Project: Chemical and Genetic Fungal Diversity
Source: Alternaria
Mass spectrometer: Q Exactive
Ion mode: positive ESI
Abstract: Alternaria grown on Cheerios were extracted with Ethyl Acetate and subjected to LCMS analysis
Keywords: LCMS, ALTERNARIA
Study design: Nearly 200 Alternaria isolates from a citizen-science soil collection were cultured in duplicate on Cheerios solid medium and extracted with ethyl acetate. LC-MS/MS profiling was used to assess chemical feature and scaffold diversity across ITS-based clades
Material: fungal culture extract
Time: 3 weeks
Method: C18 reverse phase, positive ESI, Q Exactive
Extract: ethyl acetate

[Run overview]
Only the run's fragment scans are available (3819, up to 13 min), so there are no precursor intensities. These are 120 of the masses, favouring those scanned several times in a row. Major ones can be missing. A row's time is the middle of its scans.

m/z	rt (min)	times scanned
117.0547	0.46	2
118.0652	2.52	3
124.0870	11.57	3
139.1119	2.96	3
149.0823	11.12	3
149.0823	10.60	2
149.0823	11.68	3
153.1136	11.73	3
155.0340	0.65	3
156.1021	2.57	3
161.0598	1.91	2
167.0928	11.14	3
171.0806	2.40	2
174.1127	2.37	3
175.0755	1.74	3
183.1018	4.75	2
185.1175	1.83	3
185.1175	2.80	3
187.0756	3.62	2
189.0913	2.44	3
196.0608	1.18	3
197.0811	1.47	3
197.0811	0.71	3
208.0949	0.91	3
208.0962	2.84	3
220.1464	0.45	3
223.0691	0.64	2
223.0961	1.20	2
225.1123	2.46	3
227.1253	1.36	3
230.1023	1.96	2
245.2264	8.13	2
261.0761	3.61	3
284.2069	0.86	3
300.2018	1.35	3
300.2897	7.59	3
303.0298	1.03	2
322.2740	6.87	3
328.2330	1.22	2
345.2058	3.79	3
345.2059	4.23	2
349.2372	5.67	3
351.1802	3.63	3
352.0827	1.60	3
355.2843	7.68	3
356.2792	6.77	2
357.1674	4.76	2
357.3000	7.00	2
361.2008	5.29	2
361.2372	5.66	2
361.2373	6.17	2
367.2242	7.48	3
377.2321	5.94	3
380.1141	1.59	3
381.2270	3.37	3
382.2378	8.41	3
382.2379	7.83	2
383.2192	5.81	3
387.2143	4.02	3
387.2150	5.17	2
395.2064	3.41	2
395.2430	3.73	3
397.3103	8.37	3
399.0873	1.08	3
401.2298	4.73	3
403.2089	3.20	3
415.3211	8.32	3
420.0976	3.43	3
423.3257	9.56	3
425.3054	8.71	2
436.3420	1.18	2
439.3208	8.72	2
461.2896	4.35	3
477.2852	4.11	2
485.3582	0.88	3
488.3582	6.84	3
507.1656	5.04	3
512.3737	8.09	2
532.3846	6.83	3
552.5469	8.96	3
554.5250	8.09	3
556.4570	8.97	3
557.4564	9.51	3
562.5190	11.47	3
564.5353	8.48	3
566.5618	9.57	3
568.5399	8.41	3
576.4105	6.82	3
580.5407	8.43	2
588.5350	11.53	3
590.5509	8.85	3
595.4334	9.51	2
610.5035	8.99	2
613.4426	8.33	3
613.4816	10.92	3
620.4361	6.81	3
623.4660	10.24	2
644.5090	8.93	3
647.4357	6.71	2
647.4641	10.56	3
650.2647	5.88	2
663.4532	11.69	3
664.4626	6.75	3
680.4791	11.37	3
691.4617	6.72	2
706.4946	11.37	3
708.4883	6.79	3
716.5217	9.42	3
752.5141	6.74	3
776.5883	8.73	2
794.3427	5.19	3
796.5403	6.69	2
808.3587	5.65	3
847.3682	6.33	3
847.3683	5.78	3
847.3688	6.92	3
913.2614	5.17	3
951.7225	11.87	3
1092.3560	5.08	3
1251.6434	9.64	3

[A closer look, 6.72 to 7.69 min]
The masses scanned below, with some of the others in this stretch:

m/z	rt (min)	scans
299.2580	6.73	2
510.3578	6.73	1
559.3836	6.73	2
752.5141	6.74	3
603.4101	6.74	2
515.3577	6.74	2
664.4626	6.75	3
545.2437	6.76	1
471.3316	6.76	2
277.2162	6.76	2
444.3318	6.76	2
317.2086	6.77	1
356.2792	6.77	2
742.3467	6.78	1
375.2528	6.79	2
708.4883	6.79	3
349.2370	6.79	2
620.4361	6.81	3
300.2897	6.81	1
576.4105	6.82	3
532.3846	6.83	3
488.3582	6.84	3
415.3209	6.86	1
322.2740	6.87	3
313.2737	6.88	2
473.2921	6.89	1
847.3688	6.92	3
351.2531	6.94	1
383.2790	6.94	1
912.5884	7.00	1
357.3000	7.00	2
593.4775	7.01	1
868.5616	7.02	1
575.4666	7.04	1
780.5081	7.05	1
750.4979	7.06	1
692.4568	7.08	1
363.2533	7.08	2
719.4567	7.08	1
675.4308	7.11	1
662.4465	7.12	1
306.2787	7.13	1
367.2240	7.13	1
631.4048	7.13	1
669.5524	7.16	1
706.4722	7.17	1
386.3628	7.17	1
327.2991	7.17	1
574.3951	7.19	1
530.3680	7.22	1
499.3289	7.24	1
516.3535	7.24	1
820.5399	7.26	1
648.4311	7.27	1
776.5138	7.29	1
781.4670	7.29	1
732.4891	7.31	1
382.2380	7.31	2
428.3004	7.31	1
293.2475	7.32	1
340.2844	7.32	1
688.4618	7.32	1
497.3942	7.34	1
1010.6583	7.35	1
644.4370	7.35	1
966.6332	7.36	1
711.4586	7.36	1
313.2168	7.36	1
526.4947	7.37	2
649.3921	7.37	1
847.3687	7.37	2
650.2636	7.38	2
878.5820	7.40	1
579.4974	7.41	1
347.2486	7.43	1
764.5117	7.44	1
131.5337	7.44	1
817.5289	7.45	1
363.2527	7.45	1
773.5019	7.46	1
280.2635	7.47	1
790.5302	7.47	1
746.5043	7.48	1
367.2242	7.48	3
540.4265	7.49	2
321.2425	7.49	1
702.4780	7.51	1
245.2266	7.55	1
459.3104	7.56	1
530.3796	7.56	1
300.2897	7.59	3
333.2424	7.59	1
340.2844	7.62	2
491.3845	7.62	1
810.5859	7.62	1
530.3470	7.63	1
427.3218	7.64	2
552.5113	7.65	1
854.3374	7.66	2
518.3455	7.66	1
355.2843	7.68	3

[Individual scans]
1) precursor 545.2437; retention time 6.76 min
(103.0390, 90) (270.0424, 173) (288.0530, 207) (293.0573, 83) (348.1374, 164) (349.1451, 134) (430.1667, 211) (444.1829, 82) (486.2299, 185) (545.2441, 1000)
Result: Low-mass fragments fit 103.0390 C4H7O3+. No confident formula. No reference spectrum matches.

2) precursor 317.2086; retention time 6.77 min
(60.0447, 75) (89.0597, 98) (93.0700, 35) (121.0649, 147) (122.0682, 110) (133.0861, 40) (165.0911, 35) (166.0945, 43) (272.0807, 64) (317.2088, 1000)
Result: Likely formula C18H30O3 ([M+Na]+, ion C18H30NaO3+). A better scan would help confirm this.
Fragment ions:
  m/z 317.2088 precursor
  m/z 165.0911 C10H13O2+
  m/z 121.0649 C8H9O+
  m/z 93.0700 C7H9+

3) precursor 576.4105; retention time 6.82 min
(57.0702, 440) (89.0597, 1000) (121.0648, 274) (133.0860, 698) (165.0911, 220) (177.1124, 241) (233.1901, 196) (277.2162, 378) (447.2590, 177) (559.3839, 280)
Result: Tentatively Anapoe-X-114, CC(C)(C)CC(C)(C)c1ccc(OCCOCCOCCOCCOCCOCCOCCOCCO)cc1 (C30H54O9, [M+NH4]+).
Ranked candidates for C30H54O9 [M+NH4]+:
  Anapoe-X-114, CC(C)(C)CC(C)(C)c1ccc(OCCOCCOCCOCCOCCOCCOCCOCCO)cc1 0.54
  CCCCCCCCc1ccc(OCCOCCOCCOCCOCCOCCOCCOCCO)cc1 0.11
  none of these 0.35
Fragment ions:
  m/z 559.3839 C30H55O9+ (NH3 lost)
  m/z 447.2590 C22H39O9+
  m/z 277.2162 C18H29O2+
  m/z 233.1901 C16H25O+
  m/z 177.1124 C8H17O4+
  m/z 165.0911 C10H13O2+
  m/z 133.0860 C6H13O3+
  m/z 121.0648 C8H9O+
  m/z 89.0597 C4H9O2+
  m/z 57.0702 C4H9+

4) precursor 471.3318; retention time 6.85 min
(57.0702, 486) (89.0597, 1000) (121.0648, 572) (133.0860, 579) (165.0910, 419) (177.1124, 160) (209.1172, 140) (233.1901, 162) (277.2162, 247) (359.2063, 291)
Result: Likely CC(C)(C)CC(C)(C)c1ccc(OCCOCCOCCOCCOCCOCCO)cc1 (C26H46O7, [M+H]+). Class: Benzene and substituted derivatives.
Ranked candidates for C26H46O7 [M+H]+:
  CC(C)(C)CC(C)(C)c1ccc(OCCOCCOCCOCCOCCOCCO)cc1 0.76
  none of these 0.24
Fragment ions:
  m/z 359.2063 C18H31O7+
  m/z 277.2162 C18H29O2+
  m/z 233.1901 C16H25O+
  m/z 209.1172 C12H17O3+
  m/z 165.0910 C10H13O2+
  m/z 121.0648 C8H9O+
  m/z 57.0702 C4H9+

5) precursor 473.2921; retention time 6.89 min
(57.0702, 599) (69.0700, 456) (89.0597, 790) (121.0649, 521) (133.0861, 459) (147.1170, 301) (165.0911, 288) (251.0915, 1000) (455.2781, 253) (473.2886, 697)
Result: Low-mass fragments fit 147.1170 C11H15+, 133.0861 C6H13O3+, 121.0649 C8H9O+, 89.0597 C4H9O2+, 69.0700 C5H9+, 57.0702 C4H9+. Possible markers: 133.0861 (polyethylene glycol unit), 89.0597 (polyethylene glycol unit). No confident formula. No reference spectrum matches.

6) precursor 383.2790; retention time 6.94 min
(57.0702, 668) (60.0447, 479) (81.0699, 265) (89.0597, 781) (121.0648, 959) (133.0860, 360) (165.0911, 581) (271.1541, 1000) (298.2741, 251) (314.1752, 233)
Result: Ion formula C22H39O5+; adduct and structure open.
Ranked candidates for C22H38O5 [M+H]+:
  misoprostol, CCCCC(C)(O)CC=CC1C(O)CC(=O)C1CCCCCCC(=O)OC 0.31
  none of these 0.69
Fragment ions:
  m/z 271.1541 C14H23O5+
  m/z 165.0911 C10H13O2+
  m/z 121.0648 C8H9O+
  m/z 81.0699 C6H9+
  m/z 57.0702 C4H9+

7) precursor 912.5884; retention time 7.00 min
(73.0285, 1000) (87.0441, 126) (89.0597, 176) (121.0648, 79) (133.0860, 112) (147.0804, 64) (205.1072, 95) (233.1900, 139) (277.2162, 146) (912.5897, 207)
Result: Low-mass fragments fit 133.0860 C6H13O3+, 121.0648 C8H9O+, 89.0597 C4H9O2+, 87.0441 C4H7O2+, 73.0285 C3H5O2+. Possible markers: 89.0597 (polyethylene glycol unit). No confident formula. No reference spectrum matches.

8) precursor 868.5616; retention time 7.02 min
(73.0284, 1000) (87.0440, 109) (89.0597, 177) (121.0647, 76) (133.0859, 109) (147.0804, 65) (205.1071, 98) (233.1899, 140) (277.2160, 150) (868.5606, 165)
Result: Low-mass fragments fit 133.0859 C6H13O3+, 121.0647 C8H9O+, 89.0597 C4H9O2+, 87.0440 C4H7O2+, 73.0284 C3H5O2+. Possible markers: 89.0597 (polyethylene glycol unit). No confident formula. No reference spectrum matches.

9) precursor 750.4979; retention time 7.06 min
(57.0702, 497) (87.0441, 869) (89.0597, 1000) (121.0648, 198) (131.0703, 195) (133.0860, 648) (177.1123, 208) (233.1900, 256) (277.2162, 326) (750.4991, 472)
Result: Low-mass fragments fit 133.0860 C6H13O3+, 131.0703 C6H11O3+, 121.0648 C8H9O+, 89.0597 C4H9O2+, 87.0441 C4H7O2+, 57.0702 C4H9+. Possible markers: 133.0860 (polyethylene glycol unit), 89.0597 (polyethylene glycol unit). No confident formula. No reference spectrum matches.

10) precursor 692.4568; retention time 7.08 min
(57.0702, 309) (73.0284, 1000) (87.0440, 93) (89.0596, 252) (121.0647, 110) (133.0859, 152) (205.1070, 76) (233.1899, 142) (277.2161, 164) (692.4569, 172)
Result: Likely formula C35H62O12 ([M+NH4]+, ion C35H66NO12+). Class: Benzene and substituted derivatives.
Ranked candidates for C35H62O12 [M+NH4]+:
  CC(C)(C)CC(C)(C)c1ccc(OCCOCCOCCOCCOCCOCCOCCOCCOCCOCCOC=O)cc1 (in silico) 0.15
  none of these 0.85
Fragment ions:
  m/z 692.4569 precursor
  m/z 277.2161 C18H29O2+
  m/z 233.1899 C16H25O+
  m/z 205.1070 C9H17O5+
  m/z 133.0859 C6H13O3+
  m/z 121.0647 C8H9O+
  m/z 89.0596 C4H9O2+
  m/z 87.0440 C4H7O2+
  m/z 73.0284 C3H5O2+
  m/z 57.0702 C4H9+

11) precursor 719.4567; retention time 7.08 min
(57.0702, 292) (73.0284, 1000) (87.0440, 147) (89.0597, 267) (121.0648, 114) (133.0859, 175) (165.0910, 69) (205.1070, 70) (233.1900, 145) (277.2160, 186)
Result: Ion formula probably C37H67O13+. Another ion of the same compound would help confirm this.
Fragment ions:
  m/z 277.2160 C18H29O2+
  m/z 233.1900 C16H25O+
  m/z 205.1070 C9H17O5+
  m/z 165.0910 C10H13O2+
  m/z 133.0859 C6H13O3+
  m/z 121.0648 C8H9O+
  m/z 89.0597 C4H9O2+
  m/z 87.0440 C4H7O2+
  m/z 73.0284 C3H5O2+
  m/z 57.0702 C4H9+

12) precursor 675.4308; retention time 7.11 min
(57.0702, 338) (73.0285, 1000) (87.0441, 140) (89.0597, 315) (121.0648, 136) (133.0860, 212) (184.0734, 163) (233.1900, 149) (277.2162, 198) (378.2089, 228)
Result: Comes out with scan 10, and together they fit one molecule, C35H62O12, as [M+NH4]+ there and [M+H]+ here. That would make the ion C35H63O12+.
Fragment ions:
  m/z 277.2162 C18H29O2+
  m/z 233.1900 C16H25O+
  m/z 133.0860 C6H13O3+
  m/z 121.0648 C8H9O+
  m/z 89.0597 C4H9O2+
  m/z 87.0441 C4H7O2+
  m/z 73.0285 C3H5O2+
  m/z 57.0702 C4H9+

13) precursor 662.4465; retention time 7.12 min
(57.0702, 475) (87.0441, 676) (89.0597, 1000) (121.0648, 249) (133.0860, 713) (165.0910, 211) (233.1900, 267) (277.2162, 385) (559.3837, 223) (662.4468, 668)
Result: Ion formula probably C34H64NO11+. A better scan would help confirm this.
Ranked candidates for C34H60O11 [M+NH4]+:
  CCCCCCCCc1ccc(OCCOCCOCCOCCOCCOCCOCCOCCOCCOC(C)=O)cc1 0.31
  CC(=O)OCCOCCOCCOCCOCCOCCOCCOCCOCCOc1ccc(C(C)(C)CC(C)(C)C)cc1 (in silico) 0.03
  none of these 0.66
Fragment ions:
  m/z 662.4468 precursor
  m/z 559.3837 C30H55O9+
  m/z 277.2162 C18H29O2+
  m/z 233.1900 C16H25O+
  m/z 165.0910 C10H13O2+
  m/z 133.0860 C6H13O3+
  m/z 121.0648 C8H9O+
  m/z 89.0597 C4H9O2+
  m/z 87.0441 C4H7O2+
  m/z 57.0702 C4H9+

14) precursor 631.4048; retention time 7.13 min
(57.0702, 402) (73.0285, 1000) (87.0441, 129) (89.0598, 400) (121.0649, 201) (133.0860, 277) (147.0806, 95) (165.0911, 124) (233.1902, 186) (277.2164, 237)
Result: Formula candidates: C33H59O11+ 0.82. Top candidate: [M+H]+ of C33H58O11. If C33H59O11+: peaks explained: 277.2164 C18H29O2+, 233.1902 C16H25O+, 165.0911 C10H13O2+, 147.0806 C10H11O+, 133.0860 C6H13O3+, 121.0649 C8H9O+, 89.0598 C4H9O2+, 87.0441 C4H7O2+, 73.0285 C3H5O2+, 57.0702 C4H9+. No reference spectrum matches.

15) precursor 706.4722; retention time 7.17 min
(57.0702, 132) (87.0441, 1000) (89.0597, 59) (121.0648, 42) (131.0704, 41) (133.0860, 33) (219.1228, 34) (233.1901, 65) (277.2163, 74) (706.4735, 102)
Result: Likely formula C36H64O12 ([M+NH4]+, ion C36H68NO12+).
Ranked candidates for C36H64O12 [M+NH4]+:
  CCCCCCCCc1ccc(OCCOCCOCCOCCOCCOCCOCCOCCOCCOCCOC(C)=O)cc1 0.45
  CCCCCCCCc1ccc(OCCOCCOCCOCCOCCOCCOCCOCCOCCOCCC(=O)OC)cc1 0.07
  none of these 0.48
Fragment ions:
  m/z 706.4735 precursor
  m/z 277.2163 C18H29O2+
  m/z 233.1901 C16H25O+
  m/z 131.0704 C6H11O3+
  m/z 121.0648 C8H9O+
  m/z 89.0597 C4H9O2+
  m/z 87.0441 C4H7O2+
  m/z 57.0702 C4H9+

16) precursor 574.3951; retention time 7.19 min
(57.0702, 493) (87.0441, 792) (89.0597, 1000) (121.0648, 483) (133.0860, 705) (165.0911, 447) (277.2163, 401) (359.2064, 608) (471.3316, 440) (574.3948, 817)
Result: Ion formula probably C30H56NO9+.
Fragment ions:
  m/z 574.3948 precursor
  m/z 471.3316 C26H47O7+
  m/z 359.2064 C18H31O7+
  m/z 277.2163 C18H29O2+
  m/z 165.0911 C10H13O2+
  m/z 133.0860 C6H13O3+
  m/z 121.0648 C8H9O+
  m/z 89.0597 C4H9O2+
  m/z 87.0441 C4H7O2+
  m/z 57.0702 C4H9+

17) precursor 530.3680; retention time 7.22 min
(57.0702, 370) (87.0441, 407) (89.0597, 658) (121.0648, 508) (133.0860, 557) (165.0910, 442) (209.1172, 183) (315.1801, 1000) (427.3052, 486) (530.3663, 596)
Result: Ion formula probably C28H52NO8+. This spectrum alone may not be enough to confirm it.
Fragment ions:
  m/z 530.3663 precursor
  m/z 427.3052 C24H43O6+
  m/z 315.1801 C16H27O6+
  m/z 209.1172 C12H17O3+
  m/z 165.0910 C10H13O2+
  m/z 121.0648 C8H9O+
  m/z 87.0441 C4H7O2+
  m/z 57.0702 C4H9+

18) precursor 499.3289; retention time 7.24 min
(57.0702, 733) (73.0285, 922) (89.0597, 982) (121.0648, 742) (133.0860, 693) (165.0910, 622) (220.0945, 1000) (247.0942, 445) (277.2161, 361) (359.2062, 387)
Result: Low-mass fragments fit 133.0860 C6H13O3+, 121.0648 C8H9O+, 89.0597 C4H9O2+, 73.0285 C3H5O2+, 57.0702 C4H9+. Possible markers: 133.0860 (polyethylene glycol unit), 89.0597 (polyethylene glycol unit). No confident formula. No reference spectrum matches.

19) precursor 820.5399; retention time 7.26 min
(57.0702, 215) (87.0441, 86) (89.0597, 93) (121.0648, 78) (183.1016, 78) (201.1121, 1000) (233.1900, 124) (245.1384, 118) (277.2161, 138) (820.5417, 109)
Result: Low-mass fragments fit 121.0648 C8H9O+, 89.0597 C4H9O2+, 87.0441 C4H7O2+, 57.0702 C4H9+. No confident formula. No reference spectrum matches.

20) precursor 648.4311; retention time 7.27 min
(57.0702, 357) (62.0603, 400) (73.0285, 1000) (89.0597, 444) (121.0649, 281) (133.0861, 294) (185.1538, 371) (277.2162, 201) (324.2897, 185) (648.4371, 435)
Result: Ion formula C33H62NO11+; adduct and structure open. Class: Benzene and substituted derivatives.
Fragment ions:
  m/z 648.4371 precursor
  m/z 324.2897 C20H38NO2+
  m/z 277.2162 C18H29O2+
  m/z 185.1538 C11H21O2+
  m/z 133.0861 C6H13O3+
  m/z 121.0649 C8H9O+
  m/z 89.0597 C4H9O2+
  m/z 73.0285 C3H5O2+
  m/z 57.0702 C4H9+

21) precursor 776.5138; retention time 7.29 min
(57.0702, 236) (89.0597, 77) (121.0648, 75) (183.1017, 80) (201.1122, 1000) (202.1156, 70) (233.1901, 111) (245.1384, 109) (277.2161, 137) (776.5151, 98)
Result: Low-mass fragments fit 121.0648 C8H9O+, 89.0597 C4H9O2+, 57.0702 C4H9+. No confident formula. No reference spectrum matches.

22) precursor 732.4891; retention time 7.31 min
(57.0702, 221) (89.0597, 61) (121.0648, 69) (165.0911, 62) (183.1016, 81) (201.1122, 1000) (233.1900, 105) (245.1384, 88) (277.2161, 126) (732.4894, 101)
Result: Formula candidates: C38H70NO12+ 0.79. If C38H70NO12+: peaks explained: 277.2161 C18H29O2+, 245.1384 C12H21O5+, 233.1900 C16H25O+, 201.1122 C10H17O4+, 183.1016 C10H15O3+, 165.0911 C10H13O2+, 121.0648 C8H9O+, 89.0597 C4H9O2+, 57.0702 C4H9+. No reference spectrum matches.

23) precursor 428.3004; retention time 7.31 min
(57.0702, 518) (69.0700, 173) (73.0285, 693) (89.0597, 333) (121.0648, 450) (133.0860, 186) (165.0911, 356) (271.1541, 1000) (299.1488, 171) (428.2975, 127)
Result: Likely formula C23H38O6 ([M+NH4]+, ion C23H42NO6+).
Ranked candidates for C23H38O6 [M+NH4]+:
  CC(C)(C)CC(C)(C)c1ccc(OCCOCCOCCOCCOC=O)cc1 (in silico) 0.19
  none of these 0.81
Fragment ions:
  m/z 428.2975 precursor
  m/z 299.1488 C15H23O6+
  m/z 271.1541 C14H23O5+
  m/z 165.0911 C10H13O2+
  m/z 121.0648 C8H9O+
  m/z 73.0285 C3H5O2+
  m/z 69.0700 C5H9+
  m/z 57.0702 C4H9+

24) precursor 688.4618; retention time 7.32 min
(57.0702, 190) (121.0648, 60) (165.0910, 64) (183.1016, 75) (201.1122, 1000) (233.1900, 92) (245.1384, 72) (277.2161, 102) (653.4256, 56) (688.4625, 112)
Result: Low-mass fragments fit 121.0648 C8H9O+, 57.0702 C4H9+. Formula candidates: C36H66NO11+ 0.30. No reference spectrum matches.

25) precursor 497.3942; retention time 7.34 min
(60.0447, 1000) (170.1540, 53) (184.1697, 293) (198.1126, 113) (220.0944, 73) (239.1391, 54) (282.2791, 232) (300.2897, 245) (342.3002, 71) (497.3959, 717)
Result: Level 4: C28H52N2O5 | [M+H]+.
Fragment ions:
  m/z 497.3959 precursor
  m/z 342.3002 C20H40NO3+
  m/z 300.2897 C18H38NO2+
  m/z 282.2791 C18H36NO+
  m/z 239.1391 C12H19N2O3+
  m/z 198.1126 C10H16NO3+
  m/z 184.1697 C11H22NO+
  m/z 170.1540 C10H20NO+
  m/z 60.0447 C2H6NO+

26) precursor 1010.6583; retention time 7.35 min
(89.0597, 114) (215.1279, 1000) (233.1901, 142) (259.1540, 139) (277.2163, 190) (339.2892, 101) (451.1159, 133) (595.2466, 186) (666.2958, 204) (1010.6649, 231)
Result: Low-mass fragments fit 89.0597 C4H9O2+. No confident formula. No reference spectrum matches.

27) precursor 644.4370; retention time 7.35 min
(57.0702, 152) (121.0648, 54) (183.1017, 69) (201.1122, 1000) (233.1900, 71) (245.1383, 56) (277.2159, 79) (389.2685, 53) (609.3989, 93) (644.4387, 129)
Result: Low-mass fragments fit 121.0648 C8H9O+, 57.0702 C4H9+. No confident formula. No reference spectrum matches.

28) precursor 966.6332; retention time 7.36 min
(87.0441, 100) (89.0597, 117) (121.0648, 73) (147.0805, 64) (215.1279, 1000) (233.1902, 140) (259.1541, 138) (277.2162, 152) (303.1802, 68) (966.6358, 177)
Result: Low-mass fragments fit 121.0648 C8H9O+, 89.0597 C4H9O2+, 87.0441 C4H7O2+. No confident formula. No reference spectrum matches.

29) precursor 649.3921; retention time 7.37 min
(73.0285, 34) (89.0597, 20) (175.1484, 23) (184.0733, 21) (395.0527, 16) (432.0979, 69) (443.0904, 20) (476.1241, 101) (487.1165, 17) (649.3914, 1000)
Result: Low-mass fragments fit 89.0597 C4H9O2+, 73.0285 C3H5O2+. Possible markers: 89.0597 (polyethylene glycol unit). No confident formula. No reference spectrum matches.

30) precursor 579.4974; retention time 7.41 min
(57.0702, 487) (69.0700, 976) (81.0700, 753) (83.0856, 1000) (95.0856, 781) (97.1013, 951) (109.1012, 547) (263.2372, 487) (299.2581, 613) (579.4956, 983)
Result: Ion formula C36H67O5+; adduct and structure open. Another ion of the same compound would help confirm this.
Fragment ions:
  m/z 579.4956 precursor
  m/z 299.2581 C18H35O3+
  m/z 263.2372 C18H31O+
  m/z 109.1012 C8H13+
  m/z 97.1013 C7H13+
  m/z 95.0856 C7H11+
  m/z 83.0856 C6H11+
  m/z 81.0700 C6H9+
  m/z 69.0700 C5H9+
  m/z 57.0702 C4H9+

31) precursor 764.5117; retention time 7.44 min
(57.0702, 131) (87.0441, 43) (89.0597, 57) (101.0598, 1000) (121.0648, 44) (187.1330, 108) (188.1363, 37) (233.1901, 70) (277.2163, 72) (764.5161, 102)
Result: Likely formula C39H70O13 ([M+NH4]+, ion C39H74NO13+).
Ranked candidates for C39H70O13 [M+NH4]+:
  CCCCCCCCc1ccc(OCCOCCOCCOCCOCCOCCOCCOCCOCCOCCOCCOC(=O)CC)cc1 (in silico) 0.08
  CCCCCCCCc1ccc(OCCOCCOCCOCCOCCOCCOCCOCCOCCOCCOCCC(=O)OCC)cc1 0.08
  CCC(=O)OCCOCCOCCOCCOCCOCCOCCOCCOCCOCCOCCOc1ccc(C(C)(C)CC(C)(C)C)cc1 (in silico) 0.05
  none of these 0.79
Fragment ions:
  m/z 764.5161 precursor
  m/z 277.2163 C18H29O2+
  m/z 233.1901 C16H25O+
  m/z 187.1330 C10H19O3+
  m/z 121.0648 C8H9O+
  m/z 101.0598 C5H9O2+
  m/z 89.0597 C4H9O2+
  m/z 87.0441 C4H7O2+
  m/z 57.0702 C4H9+

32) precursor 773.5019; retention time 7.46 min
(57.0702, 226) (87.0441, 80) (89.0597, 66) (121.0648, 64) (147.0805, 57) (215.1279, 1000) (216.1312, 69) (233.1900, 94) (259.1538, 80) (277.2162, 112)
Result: Low-mass fragments fit 121.0648 C8H9O+, 89.0597 C4H9O2+, 87.0441 C4H7O2+, 57.0702 C4H9+. No confident formula. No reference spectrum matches.

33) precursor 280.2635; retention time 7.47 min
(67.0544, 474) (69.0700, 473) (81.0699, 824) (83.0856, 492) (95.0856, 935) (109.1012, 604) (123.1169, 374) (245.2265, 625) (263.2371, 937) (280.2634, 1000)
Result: Tentatively the lipid FA 18:2 amide (C18H33NO, [M+H]+).
Fragment ions:
  m/z 280.2634 precursor
  m/z 263.2371 C18H31O+ (NH3 lost)
  m/z 245.2265 C18H29+ (H2O + NH3 lost)
  m/z 123.1169 C9H15+
  m/z 109.1012 C8H13+
  m/z 95.0856 C7H11+
  m/z 83.0856 C6H11+
  m/z 81.0699 C6H9+
  m/z 69.0700 C5H9+
  m/z 67.0544 C5H7+

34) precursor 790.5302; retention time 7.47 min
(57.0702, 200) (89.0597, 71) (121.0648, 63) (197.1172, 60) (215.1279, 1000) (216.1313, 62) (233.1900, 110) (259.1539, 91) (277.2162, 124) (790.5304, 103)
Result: Low-mass fragments fit 121.0648 C8H9O+, 89.0597 C4H9O2+, 57.0702 C4H9+. No confident formula. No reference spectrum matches.

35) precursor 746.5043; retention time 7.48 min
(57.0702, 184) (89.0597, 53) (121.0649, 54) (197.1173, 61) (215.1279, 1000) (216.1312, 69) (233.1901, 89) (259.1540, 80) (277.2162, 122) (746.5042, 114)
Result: Ion formula probably C39H72NO12+. Another ion of the same compound would help confirm this.
Fragment ions:
  m/z 746.5042 precursor
  m/z 277.2162 C18H29O2+
  m/z 259.1540 C13H23O5+
  m/z 233.1901 C16H25O+
  m/z 215.1279 C11H19O4+
  m/z 197.1173 C11H17O3+
  m/z 121.0649 C8H9O+
  m/z 89.0597 C4H9O2+
  m/z 57.0702 C4H9+

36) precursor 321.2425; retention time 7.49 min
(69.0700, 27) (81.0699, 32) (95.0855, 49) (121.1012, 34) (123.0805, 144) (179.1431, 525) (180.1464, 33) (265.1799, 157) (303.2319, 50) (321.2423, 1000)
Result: Tentatively the lipid FA 20:4;O (C20H32O3, [M+H]+).
Fragment ions:
  m/z 321.2423 precursor
  m/z 303.2319 C20H31O2+ (H2O lost)
  m/z 265.1799 C16H25O3+ (C4H8 lost)
  m/z 179.1431 C12H19O+
  m/z 123.0805 C8H11O+
  m/z 95.0855 C7H11+
  m/z 81.0699 C6H9+
  m/z 69.0700 C5H9+

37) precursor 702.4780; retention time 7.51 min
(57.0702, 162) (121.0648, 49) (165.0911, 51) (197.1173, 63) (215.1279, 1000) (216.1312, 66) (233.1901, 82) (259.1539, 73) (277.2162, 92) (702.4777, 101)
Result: Formula candidates: C37H68NO11+ 0.63. Top candidate: [M+NH4]+ of C37H64O11. If C37H68NO11+: assigned product ions: 277.2162 C18H29O2+, 259.1539 C13H23O5+, 233.1901 C16H25O+, 215.1279 C11H19O4+, 197.1173 C11H17O3+, 165.0911 C10H13O2+, 121.0648 C8H9O+, 57.0702 C4H9+. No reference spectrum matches.

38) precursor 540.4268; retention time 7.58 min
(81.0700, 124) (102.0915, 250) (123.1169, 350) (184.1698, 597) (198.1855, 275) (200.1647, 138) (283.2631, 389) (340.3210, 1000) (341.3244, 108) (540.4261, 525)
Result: Likely formula C31H57NO6 ([M+H]+, ion C31H58NO6+).
Ranked candidates for C31H57NO6 [M+H]+:
  CCCCCCCCCCCCCCCC(=O)OCCN1C(C)(C)CC(OC(=O)CCC(=O)O)CC1(C)C (in silico) 0.15
  none of these 0.85
Fragment ions:
  m/z 540.4261 precursor
  m/z 340.3210 C21H42NO2+
  m/z 283.2631 C18H35O2+
  m/z 200.1647 C11H22NO2+
  m/z 198.1855 C12H24NO+
  m/z 184.1698 C11H22NO+
  m/z 123.1169 C9H15+
  m/z 102.0915 C5H12NO+
  m/z 81.0700 C6H9+

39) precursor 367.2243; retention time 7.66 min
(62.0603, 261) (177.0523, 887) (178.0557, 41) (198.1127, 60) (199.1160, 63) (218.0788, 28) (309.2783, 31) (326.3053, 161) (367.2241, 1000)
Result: Likely formula C22H32O3 ([M+Na]+, ion C22H32NaO3+).
Fragment ions:
  m/z 367.2241 precursor
  m/z 177.0523 C8H10NaO3+

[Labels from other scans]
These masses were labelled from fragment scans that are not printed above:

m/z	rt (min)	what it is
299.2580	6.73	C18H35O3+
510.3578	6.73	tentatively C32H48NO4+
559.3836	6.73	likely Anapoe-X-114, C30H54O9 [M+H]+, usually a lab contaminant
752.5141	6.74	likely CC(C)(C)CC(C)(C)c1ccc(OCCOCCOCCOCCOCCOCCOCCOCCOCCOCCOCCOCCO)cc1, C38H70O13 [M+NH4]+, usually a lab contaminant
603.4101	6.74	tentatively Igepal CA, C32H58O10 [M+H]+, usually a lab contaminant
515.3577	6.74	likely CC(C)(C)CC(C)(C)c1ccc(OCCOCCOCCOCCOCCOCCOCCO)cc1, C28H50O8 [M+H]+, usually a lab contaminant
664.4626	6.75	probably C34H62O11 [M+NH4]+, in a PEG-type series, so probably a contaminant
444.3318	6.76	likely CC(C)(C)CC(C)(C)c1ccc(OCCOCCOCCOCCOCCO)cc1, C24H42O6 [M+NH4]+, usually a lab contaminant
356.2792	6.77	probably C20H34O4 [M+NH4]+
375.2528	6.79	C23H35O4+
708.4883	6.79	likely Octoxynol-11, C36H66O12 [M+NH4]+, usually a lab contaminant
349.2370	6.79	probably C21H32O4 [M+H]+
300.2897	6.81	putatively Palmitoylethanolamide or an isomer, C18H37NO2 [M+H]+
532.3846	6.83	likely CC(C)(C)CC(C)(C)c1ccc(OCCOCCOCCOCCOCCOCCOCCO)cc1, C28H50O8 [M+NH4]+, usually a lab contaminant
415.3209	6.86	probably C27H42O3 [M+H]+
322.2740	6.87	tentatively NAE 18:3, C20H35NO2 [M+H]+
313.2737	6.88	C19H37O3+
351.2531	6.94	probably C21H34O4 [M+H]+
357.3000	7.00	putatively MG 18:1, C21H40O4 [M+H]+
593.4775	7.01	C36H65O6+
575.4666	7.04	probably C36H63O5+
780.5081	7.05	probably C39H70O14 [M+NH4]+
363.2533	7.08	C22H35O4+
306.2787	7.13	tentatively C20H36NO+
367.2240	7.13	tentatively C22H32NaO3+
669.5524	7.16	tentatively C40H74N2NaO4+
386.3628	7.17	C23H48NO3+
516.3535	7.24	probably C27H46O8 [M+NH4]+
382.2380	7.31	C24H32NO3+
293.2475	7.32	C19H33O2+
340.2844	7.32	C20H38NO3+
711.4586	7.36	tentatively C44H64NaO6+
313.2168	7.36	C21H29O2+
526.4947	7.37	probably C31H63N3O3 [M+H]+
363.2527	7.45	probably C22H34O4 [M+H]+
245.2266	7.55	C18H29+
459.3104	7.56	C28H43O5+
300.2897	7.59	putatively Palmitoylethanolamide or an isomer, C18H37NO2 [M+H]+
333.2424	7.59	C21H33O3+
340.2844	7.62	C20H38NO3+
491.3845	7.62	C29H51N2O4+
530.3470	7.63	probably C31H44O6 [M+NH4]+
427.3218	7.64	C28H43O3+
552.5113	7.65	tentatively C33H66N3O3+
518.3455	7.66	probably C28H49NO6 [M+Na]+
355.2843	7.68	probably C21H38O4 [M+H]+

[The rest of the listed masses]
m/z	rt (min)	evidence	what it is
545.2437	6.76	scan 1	unassigned
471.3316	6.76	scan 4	likely CC(C)(C)CC(C)(C)c1ccc(OCCOCCOCCOCCOCCOCCO)cc1, C26H46O7 [M+H]+, usually a lab contaminant
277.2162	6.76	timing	probably [M+H-H2O]+ of the molecule that gives 317.2086 (C18H30O3)
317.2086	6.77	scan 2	probably C18H30O3 [M+Na]+
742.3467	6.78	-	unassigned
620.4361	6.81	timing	probably [M+NH4]+ of the molecule that gives 603.4101 (tentatively Igepal CA), usually a lab contaminant
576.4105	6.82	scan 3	tentatively Anapoe-X-114, C30H54O9 [M+NH4]+, usually a lab contaminant
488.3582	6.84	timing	probably [M+NH4]+ of the molecule that gives 471.3316 (C26H46O7), usually a lab contaminant
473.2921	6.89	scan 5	unassigned
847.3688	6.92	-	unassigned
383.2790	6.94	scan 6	C22H39O5+, in a PEG-type series, so probably a contaminant
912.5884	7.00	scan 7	unassigned
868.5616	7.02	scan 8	unassigned
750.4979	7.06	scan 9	unassigned
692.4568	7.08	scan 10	probably C35H62O12 [M+NH4]+
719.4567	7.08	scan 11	tentatively C37H67O13+
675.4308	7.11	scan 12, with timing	probably [M+H]+ of the molecule that gives 692.4568 (C35H62O12)
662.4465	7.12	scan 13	tentatively C34H64NO11+
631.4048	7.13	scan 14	unassigned
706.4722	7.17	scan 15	probably C36H64O12 [M+NH4]+
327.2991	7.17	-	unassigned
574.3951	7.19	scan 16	tentatively C30H56NO9+
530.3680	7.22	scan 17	tentatively C28H52NO8+
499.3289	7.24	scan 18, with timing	probably [M+H]+ of the molecule that gives 516.3535 (C27H46O8)
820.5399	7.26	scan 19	unassigned
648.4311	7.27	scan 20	C33H62NO11+
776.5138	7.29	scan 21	unassigned
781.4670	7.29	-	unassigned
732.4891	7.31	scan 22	unassigned
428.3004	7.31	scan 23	probably C23H38O6 [M+NH4]+
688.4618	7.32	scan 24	unassigned
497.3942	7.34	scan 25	probably C28H52N2O5 [M+H]+
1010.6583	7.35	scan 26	unassigned
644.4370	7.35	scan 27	unassigned
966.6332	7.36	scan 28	unassigned
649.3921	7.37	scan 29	unassigned
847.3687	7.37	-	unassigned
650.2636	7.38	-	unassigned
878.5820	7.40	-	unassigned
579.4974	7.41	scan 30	probably C36H67O5+
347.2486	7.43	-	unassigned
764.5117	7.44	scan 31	probably C39H70O13 [M+NH4]+
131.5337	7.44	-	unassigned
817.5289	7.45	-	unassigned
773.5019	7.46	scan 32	unassigned
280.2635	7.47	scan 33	tentatively FA 18:2 amide, C18H33NO [M+H]+
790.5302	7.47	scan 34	unassigned
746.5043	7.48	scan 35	tentatively C39H72NO12+
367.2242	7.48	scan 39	probably C22H32O3 [M+Na]+
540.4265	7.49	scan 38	probably C31H57NO6 [M+H]+
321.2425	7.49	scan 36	tentatively FA 20:4;O, C20H32O3 [M+H]+
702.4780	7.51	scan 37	unassigned
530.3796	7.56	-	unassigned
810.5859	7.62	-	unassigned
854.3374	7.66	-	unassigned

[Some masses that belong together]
- At 6.74 min, 2 masses probably come from one molecule, tentatively Igepal CA (C32H58O10), usually a lab contaminant: 603.4101 [M+H]+ and 620.4361 [M+NH4]+.
- At 6.76 min, 2 masses probably come from one molecule, likely CC(C)(C)CC(C)(C)c1ccc(OCCOCCOCCOCCOCCOCCO)cc1 (C26H46O7), usually a lab contaminant: 471.3316 [M+H]+ and 488.3582 [M+NH4]+.
- At 6.77 min, 2 masses probably come from one molecule, C18H30O3: 317.2086 [M+Na]+ and 277.2162 [M+H-H2O]+.
- At 7.08 min, 2 masses probably come from one molecule, C35H62O12: 692.4568 [M+NH4]+ and 675.4308 [M+H]+.
- At 7.24 min, 2 masses probably come from one molecule, C27H46O8: 516.3535 [M+NH4]+ and 499.3289 [M+H]+.